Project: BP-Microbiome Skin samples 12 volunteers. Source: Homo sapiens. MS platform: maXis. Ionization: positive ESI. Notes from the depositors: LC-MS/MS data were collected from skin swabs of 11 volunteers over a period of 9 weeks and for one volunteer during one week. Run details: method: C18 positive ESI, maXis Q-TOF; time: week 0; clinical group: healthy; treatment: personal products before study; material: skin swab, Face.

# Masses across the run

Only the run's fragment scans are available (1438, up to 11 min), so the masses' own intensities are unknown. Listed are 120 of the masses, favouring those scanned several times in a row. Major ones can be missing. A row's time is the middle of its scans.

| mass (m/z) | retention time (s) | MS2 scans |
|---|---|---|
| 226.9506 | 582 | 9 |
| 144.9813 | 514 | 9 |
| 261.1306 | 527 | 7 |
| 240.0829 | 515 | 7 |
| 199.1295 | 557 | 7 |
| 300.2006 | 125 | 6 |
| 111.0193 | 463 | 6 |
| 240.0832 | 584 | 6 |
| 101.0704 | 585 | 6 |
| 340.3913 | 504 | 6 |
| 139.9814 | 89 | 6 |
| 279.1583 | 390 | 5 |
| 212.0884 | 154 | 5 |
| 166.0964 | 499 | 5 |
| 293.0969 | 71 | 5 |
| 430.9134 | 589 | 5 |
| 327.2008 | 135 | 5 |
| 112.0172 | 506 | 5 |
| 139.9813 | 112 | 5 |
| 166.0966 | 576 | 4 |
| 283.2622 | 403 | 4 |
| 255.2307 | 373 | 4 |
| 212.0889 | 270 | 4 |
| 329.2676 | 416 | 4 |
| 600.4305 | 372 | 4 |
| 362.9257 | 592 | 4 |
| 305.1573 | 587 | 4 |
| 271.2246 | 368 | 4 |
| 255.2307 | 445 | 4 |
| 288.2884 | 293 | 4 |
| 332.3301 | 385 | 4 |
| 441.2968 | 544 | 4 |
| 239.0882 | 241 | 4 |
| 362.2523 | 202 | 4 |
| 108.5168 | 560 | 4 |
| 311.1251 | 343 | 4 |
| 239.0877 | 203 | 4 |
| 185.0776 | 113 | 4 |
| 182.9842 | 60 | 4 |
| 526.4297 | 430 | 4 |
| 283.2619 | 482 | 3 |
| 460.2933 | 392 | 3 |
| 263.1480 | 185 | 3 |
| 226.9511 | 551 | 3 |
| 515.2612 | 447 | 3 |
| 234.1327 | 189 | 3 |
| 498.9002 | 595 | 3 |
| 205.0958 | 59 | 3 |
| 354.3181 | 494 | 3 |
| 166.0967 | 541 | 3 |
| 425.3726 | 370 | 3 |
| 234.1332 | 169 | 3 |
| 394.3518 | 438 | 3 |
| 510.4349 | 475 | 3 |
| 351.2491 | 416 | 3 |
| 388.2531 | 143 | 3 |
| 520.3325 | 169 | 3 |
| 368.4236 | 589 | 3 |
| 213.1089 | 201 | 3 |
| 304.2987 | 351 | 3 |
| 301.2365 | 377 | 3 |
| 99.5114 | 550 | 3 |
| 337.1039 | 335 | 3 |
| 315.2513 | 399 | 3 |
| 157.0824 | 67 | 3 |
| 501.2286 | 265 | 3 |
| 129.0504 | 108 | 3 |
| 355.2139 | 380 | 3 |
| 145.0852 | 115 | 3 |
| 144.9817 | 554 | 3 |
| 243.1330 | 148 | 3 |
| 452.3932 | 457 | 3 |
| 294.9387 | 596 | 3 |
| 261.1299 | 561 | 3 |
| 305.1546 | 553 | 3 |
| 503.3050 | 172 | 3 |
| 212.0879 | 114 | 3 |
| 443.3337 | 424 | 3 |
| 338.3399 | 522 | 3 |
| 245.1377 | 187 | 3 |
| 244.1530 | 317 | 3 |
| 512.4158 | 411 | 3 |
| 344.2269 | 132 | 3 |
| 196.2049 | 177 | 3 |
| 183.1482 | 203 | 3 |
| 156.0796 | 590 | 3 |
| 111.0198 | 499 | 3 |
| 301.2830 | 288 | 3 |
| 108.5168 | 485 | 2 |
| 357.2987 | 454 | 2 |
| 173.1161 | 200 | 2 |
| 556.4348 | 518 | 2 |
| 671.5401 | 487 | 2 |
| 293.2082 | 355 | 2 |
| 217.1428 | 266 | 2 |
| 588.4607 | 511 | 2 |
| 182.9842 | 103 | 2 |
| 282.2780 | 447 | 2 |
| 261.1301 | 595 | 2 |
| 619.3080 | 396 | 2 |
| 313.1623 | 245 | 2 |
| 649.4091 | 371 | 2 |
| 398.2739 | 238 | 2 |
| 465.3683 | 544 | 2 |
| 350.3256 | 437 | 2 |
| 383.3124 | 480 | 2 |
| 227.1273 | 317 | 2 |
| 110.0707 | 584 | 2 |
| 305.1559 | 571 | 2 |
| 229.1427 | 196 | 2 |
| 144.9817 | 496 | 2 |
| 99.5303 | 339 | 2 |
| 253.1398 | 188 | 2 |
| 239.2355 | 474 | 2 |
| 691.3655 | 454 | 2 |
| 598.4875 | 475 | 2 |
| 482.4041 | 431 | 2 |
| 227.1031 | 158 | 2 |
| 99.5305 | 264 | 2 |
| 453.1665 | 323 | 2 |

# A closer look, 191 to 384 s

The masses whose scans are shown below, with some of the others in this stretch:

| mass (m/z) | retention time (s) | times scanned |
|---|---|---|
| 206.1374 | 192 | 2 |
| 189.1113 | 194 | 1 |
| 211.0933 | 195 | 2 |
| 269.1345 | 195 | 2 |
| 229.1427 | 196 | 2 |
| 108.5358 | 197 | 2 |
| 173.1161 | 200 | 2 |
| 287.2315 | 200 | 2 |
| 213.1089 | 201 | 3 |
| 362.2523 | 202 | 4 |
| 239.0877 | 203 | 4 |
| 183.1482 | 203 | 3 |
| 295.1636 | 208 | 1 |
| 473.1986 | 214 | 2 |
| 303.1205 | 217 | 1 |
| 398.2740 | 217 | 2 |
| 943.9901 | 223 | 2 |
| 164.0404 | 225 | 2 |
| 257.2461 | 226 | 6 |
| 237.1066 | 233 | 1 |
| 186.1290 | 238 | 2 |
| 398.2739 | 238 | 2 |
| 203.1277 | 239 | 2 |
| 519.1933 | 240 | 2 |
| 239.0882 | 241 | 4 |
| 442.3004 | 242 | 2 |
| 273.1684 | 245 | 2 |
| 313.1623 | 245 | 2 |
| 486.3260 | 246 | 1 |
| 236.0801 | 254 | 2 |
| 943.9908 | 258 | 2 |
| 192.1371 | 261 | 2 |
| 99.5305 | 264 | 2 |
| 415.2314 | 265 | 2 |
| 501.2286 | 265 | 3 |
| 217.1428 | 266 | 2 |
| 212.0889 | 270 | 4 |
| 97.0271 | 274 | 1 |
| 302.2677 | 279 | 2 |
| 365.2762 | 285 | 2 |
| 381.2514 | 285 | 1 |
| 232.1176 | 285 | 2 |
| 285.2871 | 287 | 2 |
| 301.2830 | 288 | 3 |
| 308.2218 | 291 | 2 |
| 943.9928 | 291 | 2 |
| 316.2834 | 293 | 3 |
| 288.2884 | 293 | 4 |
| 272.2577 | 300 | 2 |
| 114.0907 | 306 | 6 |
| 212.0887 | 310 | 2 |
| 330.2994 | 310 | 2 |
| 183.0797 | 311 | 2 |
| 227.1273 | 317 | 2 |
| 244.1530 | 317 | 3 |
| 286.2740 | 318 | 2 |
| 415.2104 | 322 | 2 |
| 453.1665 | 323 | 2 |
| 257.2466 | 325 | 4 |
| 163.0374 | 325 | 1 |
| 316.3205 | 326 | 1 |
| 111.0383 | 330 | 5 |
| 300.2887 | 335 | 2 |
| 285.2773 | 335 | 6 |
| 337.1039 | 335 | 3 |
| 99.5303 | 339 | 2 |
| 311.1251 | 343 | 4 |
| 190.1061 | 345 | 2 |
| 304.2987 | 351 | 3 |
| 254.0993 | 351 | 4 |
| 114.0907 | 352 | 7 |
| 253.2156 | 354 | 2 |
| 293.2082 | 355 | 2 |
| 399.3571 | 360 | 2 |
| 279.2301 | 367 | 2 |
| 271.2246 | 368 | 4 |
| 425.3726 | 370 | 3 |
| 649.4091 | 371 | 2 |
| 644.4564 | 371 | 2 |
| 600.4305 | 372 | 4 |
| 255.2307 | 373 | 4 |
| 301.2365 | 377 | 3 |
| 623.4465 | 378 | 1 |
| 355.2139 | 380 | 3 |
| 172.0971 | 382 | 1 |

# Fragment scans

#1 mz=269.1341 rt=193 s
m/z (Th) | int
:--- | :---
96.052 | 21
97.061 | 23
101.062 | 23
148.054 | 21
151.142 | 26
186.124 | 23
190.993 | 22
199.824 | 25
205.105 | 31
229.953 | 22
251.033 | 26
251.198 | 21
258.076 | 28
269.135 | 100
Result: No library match. Formula: undetermined.

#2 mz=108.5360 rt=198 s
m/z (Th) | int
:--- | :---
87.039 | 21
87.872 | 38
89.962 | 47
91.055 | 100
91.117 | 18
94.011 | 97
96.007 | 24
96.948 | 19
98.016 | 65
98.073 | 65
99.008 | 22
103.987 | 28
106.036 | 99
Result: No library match. Formula: undetermined.

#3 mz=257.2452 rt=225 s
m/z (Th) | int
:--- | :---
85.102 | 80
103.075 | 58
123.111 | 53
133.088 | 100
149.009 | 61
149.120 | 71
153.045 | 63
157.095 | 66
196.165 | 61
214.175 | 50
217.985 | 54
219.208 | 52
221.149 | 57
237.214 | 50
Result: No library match. Formula: undetermined.

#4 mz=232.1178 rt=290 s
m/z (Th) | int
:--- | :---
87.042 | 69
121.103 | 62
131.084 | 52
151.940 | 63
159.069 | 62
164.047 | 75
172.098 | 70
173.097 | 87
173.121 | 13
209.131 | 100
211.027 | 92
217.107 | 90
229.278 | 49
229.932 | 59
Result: Ion formula probably C10H18NO5+. The call may need more than this one scan.

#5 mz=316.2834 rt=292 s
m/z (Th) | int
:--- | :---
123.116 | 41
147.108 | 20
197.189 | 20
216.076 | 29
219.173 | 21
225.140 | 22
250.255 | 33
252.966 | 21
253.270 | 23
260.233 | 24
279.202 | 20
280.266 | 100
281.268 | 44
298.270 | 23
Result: Ion formula probably C18H38NO3+. Some main peaks are unassigned, so the spectrum may be mixed.

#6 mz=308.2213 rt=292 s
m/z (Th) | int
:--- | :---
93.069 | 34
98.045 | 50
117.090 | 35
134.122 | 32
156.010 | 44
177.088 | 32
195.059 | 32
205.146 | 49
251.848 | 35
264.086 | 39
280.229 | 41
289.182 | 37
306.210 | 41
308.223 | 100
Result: Ion formula probably C18H30NO3+. This scan alone may not settle the call. Some main peaks are unassigned, so the spectrum may be mixed.

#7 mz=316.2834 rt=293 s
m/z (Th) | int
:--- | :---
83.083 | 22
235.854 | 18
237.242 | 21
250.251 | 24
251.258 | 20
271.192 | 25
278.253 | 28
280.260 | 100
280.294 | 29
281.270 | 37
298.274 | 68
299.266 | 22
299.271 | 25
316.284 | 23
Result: Ion formula probably C18H38NO3+.

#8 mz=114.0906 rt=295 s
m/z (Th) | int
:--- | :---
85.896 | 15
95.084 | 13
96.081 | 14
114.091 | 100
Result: The ion is C6H12NO+. This scan alone may not settle the call.

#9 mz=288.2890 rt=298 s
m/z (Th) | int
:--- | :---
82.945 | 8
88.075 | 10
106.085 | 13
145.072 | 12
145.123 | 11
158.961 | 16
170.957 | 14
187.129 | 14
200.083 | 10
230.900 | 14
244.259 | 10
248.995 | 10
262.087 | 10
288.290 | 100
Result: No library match. Formula: undetermined. Fragments with one fitting formula: 106.085 C4H12NO2+, 88.075 C4H10NO+.

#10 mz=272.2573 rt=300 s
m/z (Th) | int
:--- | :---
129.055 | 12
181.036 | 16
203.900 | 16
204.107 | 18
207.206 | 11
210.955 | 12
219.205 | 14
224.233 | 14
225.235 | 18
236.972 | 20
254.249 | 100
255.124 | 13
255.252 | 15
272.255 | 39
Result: Ion formula probably C16H34NO2+. Some main peaks are unassigned, so the spectrum may be mixed.

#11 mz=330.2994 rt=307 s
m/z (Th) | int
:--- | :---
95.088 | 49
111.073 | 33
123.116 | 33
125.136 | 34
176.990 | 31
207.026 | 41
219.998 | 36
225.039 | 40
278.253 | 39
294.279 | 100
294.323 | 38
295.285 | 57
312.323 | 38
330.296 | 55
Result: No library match. Formula: undetermined. Precursor loses HCl to 294.323, 2 H2O to 294.279.

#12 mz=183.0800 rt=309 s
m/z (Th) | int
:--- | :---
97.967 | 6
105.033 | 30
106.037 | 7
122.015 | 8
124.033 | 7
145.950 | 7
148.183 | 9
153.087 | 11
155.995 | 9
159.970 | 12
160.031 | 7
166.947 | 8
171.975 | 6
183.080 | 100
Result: The ion is C13H11O+. This scan alone may not settle the call.

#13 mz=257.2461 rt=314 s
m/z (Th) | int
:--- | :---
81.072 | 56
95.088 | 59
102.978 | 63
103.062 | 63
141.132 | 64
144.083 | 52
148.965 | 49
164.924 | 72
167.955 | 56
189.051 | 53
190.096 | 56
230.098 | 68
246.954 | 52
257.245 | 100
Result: Ion formula probably C16H33O2+. This scan alone may not settle the call. Some main peaks are unassigned, so the spectrum may be mixed.

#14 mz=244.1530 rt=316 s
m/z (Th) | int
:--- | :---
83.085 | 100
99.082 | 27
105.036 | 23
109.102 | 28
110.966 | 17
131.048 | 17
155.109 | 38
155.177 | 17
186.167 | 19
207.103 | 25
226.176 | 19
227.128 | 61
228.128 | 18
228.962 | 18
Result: Ion formula probably C12H22NO4+. This scan alone may not settle the call. (p = 0.76).
Peak formulas, by exact mass: 227.128 C12H19O4+; 131.048 C9H7O+; 109.102 C8H13+; 99.082 C6H11O+; 83.085 C6H11+

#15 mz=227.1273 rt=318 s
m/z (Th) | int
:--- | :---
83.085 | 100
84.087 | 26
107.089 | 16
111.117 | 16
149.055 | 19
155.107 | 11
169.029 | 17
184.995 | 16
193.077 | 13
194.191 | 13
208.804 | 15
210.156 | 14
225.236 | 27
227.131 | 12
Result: Ion formula probably C12H19O4+. This scan alone may not settle the call. Some main peaks are unassigned, so the spectrum may be mixed.

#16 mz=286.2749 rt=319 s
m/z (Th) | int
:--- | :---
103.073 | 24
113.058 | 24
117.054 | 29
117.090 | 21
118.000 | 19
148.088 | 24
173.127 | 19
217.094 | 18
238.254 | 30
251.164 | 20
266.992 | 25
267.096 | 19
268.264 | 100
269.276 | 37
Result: Ion C17H36NO2+, likely [M+H]+ of C17H35NO2; structure open. Some main peaks are unassigned, so the spectrum may be mixed.

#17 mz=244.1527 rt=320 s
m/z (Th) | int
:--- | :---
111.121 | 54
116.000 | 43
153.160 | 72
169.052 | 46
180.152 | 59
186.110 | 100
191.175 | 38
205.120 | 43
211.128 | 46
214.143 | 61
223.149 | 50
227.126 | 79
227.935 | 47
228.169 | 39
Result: Ion formula probably C12H22NO4+. This scan alone may not settle the call. Some main peaks are unassigned, so the spectrum may be mixed.

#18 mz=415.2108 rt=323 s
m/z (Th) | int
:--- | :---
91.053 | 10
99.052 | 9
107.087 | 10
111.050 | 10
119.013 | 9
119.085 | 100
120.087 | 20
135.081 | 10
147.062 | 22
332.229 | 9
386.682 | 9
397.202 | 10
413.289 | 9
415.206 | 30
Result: Ion C24H31O6+, likely [M+H]+ of C24H30O6; structure open. This scan alone may not settle the call. (p = 0.75).
Peak formulas, by exact mass: 397.202 C24H29O5+; 135.081 C9H11O+; 119.085 C9H11+; 91.053 C7H7+

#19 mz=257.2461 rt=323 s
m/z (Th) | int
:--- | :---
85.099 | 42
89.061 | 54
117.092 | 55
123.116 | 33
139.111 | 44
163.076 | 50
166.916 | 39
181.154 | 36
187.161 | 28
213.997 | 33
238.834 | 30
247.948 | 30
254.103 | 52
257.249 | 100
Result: Ion formula probably C16H33O2+. This scan alone may not settle the call.

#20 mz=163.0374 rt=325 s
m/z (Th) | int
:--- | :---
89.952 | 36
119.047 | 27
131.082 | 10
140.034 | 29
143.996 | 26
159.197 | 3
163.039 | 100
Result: Ion formula probably C9H7O3+. This scan alone may not settle the call.

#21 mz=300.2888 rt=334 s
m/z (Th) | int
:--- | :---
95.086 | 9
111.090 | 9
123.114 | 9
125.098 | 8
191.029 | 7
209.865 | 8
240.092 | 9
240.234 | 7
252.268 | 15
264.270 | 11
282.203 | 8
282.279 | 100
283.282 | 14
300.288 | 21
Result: Ion C18H38NO2+, likely [M+H]+ of C18H37NO2; structure open. (p = 0.90).
Peak formulas, by exact mass: 300.288 C18H38NO2+ precursor; 282.279 C18H36NO+; 264.270 C18H34N+; 252.268 C17H34N+; 240.234 C15H30NO+; 95.086 C7H11+

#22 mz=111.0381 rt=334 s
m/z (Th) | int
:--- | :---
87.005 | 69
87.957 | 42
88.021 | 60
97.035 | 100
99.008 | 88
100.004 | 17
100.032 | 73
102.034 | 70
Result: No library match. Formula: undetermined.

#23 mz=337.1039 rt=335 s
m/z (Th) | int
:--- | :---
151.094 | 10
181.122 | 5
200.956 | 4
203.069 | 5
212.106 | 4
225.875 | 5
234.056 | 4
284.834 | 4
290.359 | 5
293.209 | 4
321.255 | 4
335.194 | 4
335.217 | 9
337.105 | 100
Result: The ion is C18H18NaO5+. Another ion of the same compound would help confirm this.

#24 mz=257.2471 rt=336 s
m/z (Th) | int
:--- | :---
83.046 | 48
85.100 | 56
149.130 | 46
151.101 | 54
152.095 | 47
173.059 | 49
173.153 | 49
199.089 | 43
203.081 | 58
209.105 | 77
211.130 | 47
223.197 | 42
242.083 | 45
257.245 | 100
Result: Ion formula probably C16H33O2+. This scan alone may not settle the call. Some main peaks are unassigned, so the spectrum may be mixed.

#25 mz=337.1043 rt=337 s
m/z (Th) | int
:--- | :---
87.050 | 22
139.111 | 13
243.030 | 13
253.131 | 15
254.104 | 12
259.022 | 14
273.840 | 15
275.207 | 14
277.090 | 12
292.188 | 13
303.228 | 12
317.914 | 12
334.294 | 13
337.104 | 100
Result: The ion is C18H18NaO5+. Another ion of the same compound would help confirm this.

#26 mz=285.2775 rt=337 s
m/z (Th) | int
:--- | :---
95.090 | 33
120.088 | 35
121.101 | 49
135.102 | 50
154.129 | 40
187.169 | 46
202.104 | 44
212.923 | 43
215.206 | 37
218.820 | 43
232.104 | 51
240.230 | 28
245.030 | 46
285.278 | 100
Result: Ion formula probably C18H37O2+. This scan alone may not settle the call. Some main peaks are unassigned, so the spectrum may be mixed.

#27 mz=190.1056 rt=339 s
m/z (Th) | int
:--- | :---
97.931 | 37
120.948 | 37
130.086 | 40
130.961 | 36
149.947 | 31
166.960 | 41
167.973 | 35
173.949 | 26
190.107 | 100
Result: Ion formula probably C8H16NO4+. This scan alone may not settle the call.

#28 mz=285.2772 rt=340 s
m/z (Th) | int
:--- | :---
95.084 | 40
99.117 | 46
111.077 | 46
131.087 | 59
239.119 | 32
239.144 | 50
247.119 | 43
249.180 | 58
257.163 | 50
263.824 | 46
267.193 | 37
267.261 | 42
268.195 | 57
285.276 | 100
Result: Ion formula probably C18H37O2+. This scan alone may not settle the call. Some main peaks are unassigned, so the spectrum may be mixed.

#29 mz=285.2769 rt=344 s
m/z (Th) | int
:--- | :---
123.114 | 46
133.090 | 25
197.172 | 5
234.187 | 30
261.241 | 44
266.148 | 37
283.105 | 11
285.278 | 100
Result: Ion formula probably C18H37O2+. This scan alone may not settle the call. Some main peaks are unassigned, so the spectrum may be mixed.

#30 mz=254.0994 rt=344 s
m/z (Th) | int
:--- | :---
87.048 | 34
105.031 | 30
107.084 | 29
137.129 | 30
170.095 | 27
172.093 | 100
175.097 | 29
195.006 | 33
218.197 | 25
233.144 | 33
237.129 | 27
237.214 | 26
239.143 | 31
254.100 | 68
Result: The ion is C10H17NNaO5+. Another ion of the same compound would help confirm this.

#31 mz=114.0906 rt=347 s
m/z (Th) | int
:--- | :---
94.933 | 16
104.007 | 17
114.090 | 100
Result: The ion is C6H12NO+. This scan alone may not settle the call.

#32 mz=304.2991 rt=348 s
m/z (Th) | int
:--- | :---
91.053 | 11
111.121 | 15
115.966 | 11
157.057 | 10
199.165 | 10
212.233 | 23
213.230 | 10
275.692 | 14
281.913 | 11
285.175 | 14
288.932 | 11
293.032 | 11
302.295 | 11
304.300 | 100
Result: The ion is C21H38N+. This scan alone may not settle the call.

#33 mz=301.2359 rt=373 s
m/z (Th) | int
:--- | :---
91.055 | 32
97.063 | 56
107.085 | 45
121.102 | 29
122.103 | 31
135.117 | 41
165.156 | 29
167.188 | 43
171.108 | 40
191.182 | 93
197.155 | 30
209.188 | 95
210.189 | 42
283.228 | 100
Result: Probably MG 14:1, C17H32O4, as [M+H]+. Some main peaks are unassigned, so the spectrum may be mixed.

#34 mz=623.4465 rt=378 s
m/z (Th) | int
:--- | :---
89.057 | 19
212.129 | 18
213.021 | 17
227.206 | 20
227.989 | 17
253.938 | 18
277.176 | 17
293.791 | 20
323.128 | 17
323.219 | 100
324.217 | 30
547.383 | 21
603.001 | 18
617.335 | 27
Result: Elutes with scan 33, and together they fit one molecule, C17H32O4, as [M+H]+ there and [2M+Na]+ here. That would make the ion C34H64NaO8+.

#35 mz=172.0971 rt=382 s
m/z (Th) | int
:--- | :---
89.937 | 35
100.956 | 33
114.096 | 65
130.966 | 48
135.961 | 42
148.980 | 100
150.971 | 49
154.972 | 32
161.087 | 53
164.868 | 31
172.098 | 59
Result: Ion formula probably C8H14NO3+. Another ion of the same compound would help confirm this. Some main peaks are unassigned, so the spectrum may be mixed.

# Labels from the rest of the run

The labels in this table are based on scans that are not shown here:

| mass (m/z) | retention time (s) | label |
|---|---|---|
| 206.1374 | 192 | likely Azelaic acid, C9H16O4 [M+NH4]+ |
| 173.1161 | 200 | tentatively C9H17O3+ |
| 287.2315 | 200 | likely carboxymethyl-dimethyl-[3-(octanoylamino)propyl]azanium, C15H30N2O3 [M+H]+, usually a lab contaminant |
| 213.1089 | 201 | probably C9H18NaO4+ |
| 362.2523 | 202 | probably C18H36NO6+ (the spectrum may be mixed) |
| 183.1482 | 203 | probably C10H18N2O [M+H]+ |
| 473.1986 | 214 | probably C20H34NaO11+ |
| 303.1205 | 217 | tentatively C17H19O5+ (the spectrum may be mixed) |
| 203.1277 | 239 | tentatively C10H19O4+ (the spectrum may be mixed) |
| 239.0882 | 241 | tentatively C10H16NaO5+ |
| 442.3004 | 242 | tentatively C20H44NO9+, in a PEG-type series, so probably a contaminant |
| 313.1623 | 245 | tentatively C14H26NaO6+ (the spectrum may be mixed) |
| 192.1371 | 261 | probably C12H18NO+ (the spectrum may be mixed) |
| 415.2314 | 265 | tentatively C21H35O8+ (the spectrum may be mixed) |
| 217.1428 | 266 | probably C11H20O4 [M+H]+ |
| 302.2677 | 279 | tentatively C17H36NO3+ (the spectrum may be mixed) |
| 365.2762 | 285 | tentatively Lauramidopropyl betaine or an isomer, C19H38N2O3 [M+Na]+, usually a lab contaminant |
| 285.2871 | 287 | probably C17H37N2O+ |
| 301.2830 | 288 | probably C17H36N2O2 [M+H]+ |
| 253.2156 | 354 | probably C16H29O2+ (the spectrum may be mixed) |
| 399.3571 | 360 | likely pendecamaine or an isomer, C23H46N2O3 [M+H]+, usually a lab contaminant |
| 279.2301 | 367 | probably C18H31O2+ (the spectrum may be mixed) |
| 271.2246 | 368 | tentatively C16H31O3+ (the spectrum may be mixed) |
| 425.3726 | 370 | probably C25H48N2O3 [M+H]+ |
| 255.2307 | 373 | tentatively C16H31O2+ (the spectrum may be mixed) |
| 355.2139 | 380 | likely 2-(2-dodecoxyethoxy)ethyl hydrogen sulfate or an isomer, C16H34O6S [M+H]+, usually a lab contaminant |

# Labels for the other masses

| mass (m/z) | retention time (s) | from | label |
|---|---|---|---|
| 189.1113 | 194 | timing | probably [M+H]+ of the molecule that gives 206.1374 (likely Azelaic acid) |
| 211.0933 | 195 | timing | probably [M+Na]+ of the molecule that gives 206.1374 (likely Azelaic acid) |
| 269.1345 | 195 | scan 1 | unknown |
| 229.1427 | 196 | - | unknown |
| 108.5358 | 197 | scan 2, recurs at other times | unknown (perhaps background, or a peak's tail) |
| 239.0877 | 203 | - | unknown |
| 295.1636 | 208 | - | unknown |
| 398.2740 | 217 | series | likely a PEG-type polymer or detergent, one of a series 44.026 Da apart in neutral mass |
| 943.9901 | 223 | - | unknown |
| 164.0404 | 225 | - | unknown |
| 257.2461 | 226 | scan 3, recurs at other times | unknown (perhaps background, or a peak's tail) |
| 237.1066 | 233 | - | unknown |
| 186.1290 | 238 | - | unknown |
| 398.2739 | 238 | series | likely a PEG-type polymer or detergent, one of a series 44.026 Da apart in neutral mass |
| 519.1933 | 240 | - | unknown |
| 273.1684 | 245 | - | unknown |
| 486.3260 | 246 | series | likely a PEG-type polymer or detergent, one of a series 44.026 Da apart in neutral mass |
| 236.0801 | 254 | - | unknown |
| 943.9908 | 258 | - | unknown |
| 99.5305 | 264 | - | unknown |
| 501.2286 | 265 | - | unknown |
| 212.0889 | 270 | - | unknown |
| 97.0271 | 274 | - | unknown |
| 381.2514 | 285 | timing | probably [M+K]+ of the molecule that gives 365.2762 (tentatively Lauramidopropyl betaine or an isomer), usually a lab contaminant |
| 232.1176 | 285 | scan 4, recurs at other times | tentatively C10H18NO5+ (perhaps background, or a peak's tail) |
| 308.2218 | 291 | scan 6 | tentatively C18H30NO3+ (the spectrum may be mixed) |
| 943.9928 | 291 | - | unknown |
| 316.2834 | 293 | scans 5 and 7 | tentatively C18H38NO3+ (the spectrum may be mixed) |
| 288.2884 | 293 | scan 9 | unknown |
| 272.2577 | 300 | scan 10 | tentatively C16H34NO2+ (the spectrum may be mixed) |
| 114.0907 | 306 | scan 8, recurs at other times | probably C6H12NO+ (perhaps background, or a peak's tail) |
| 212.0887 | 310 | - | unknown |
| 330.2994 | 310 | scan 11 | unknown |
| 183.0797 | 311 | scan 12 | probably C13H11O+ |
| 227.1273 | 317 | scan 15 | tentatively C12H19O4+ (the spectrum may be mixed) |
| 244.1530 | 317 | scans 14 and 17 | tentatively C12H22NO4+ |
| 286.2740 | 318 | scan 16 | probably C17H35NO2 [M+H]+ (the spectrum may be mixed) |
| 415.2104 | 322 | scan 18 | probably C24H30O6 [M+H]+ |
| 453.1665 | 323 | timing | probably [M+K]+ of the molecule that gives 415.2104 (C24H30O6) |
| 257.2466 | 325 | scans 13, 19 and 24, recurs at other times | tentatively C16H33O2+ (the spectrum may be mixed) (perhaps background, or a peak's tail) |
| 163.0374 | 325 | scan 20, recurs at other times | tentatively C9H7O3+ (perhaps background, or a peak's tail) |
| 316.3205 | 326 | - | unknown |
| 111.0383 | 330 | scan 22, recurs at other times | unknown (perhaps background, or a peak's tail) |
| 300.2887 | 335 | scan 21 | probably C18H37NO2 [M+H]+ |
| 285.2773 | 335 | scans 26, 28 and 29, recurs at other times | tentatively C18H37O2+ (the spectrum may be mixed) (perhaps background, or a peak's tail) |
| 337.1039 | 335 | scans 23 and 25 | probably C18H18NaO5+ |
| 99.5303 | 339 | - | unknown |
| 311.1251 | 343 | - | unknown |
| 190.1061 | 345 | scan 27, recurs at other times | tentatively C8H16NO4+ (perhaps background, or a peak's tail) |
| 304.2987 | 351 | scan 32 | probably C21H38N+ |
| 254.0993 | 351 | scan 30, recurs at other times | probably C10H17NNaO5+ (perhaps background, or a peak's tail) |
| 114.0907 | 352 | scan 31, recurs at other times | probably C6H12NO+ (perhaps background, or a peak's tail) |
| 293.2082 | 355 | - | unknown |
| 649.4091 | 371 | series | likely a PEG-type polymer or detergent, one of a series 44.026 Da apart in neutral mass |
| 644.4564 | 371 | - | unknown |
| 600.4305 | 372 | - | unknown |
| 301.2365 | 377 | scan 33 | likely MG 14:1, C17H32O4 [M+H]+ (the spectrum may be mixed) |
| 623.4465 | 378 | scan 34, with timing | probably [2M+Na]+ of the molecule that gives 301.2365 (likely MG 14:1) |
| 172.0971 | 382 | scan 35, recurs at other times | tentatively C8H14NO3+ (the spectrum may be mixed) (perhaps background, or a peak's tail) |

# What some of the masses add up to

- At 192 s, 3 masses probably come from one molecule, likely Azelaic acid (C9H16O4): 206.1374 [M+NH4]+, 189.1113 [M+H]+ and 211.0933 [M+Na]+.
- At 285 s, 2 masses probably come from one molecule, tentatively Lauramidopropyl betaine or an isomer (C19H38N2O3), usually a lab contaminant: 365.2762 [M+Na]+ and 381.2514 [M+K]+.
- At 322 s, 2 masses probably come from one molecule, C24H30O6: 415.2104 [M+H]+ and 453.1665 [M+K]+.
- At 377 s, 2 masses probably come from one molecule, likely MG 14:1 (C17H32O4): 301.2365 [M+H]+ and 623.4465 [2M+Na]+.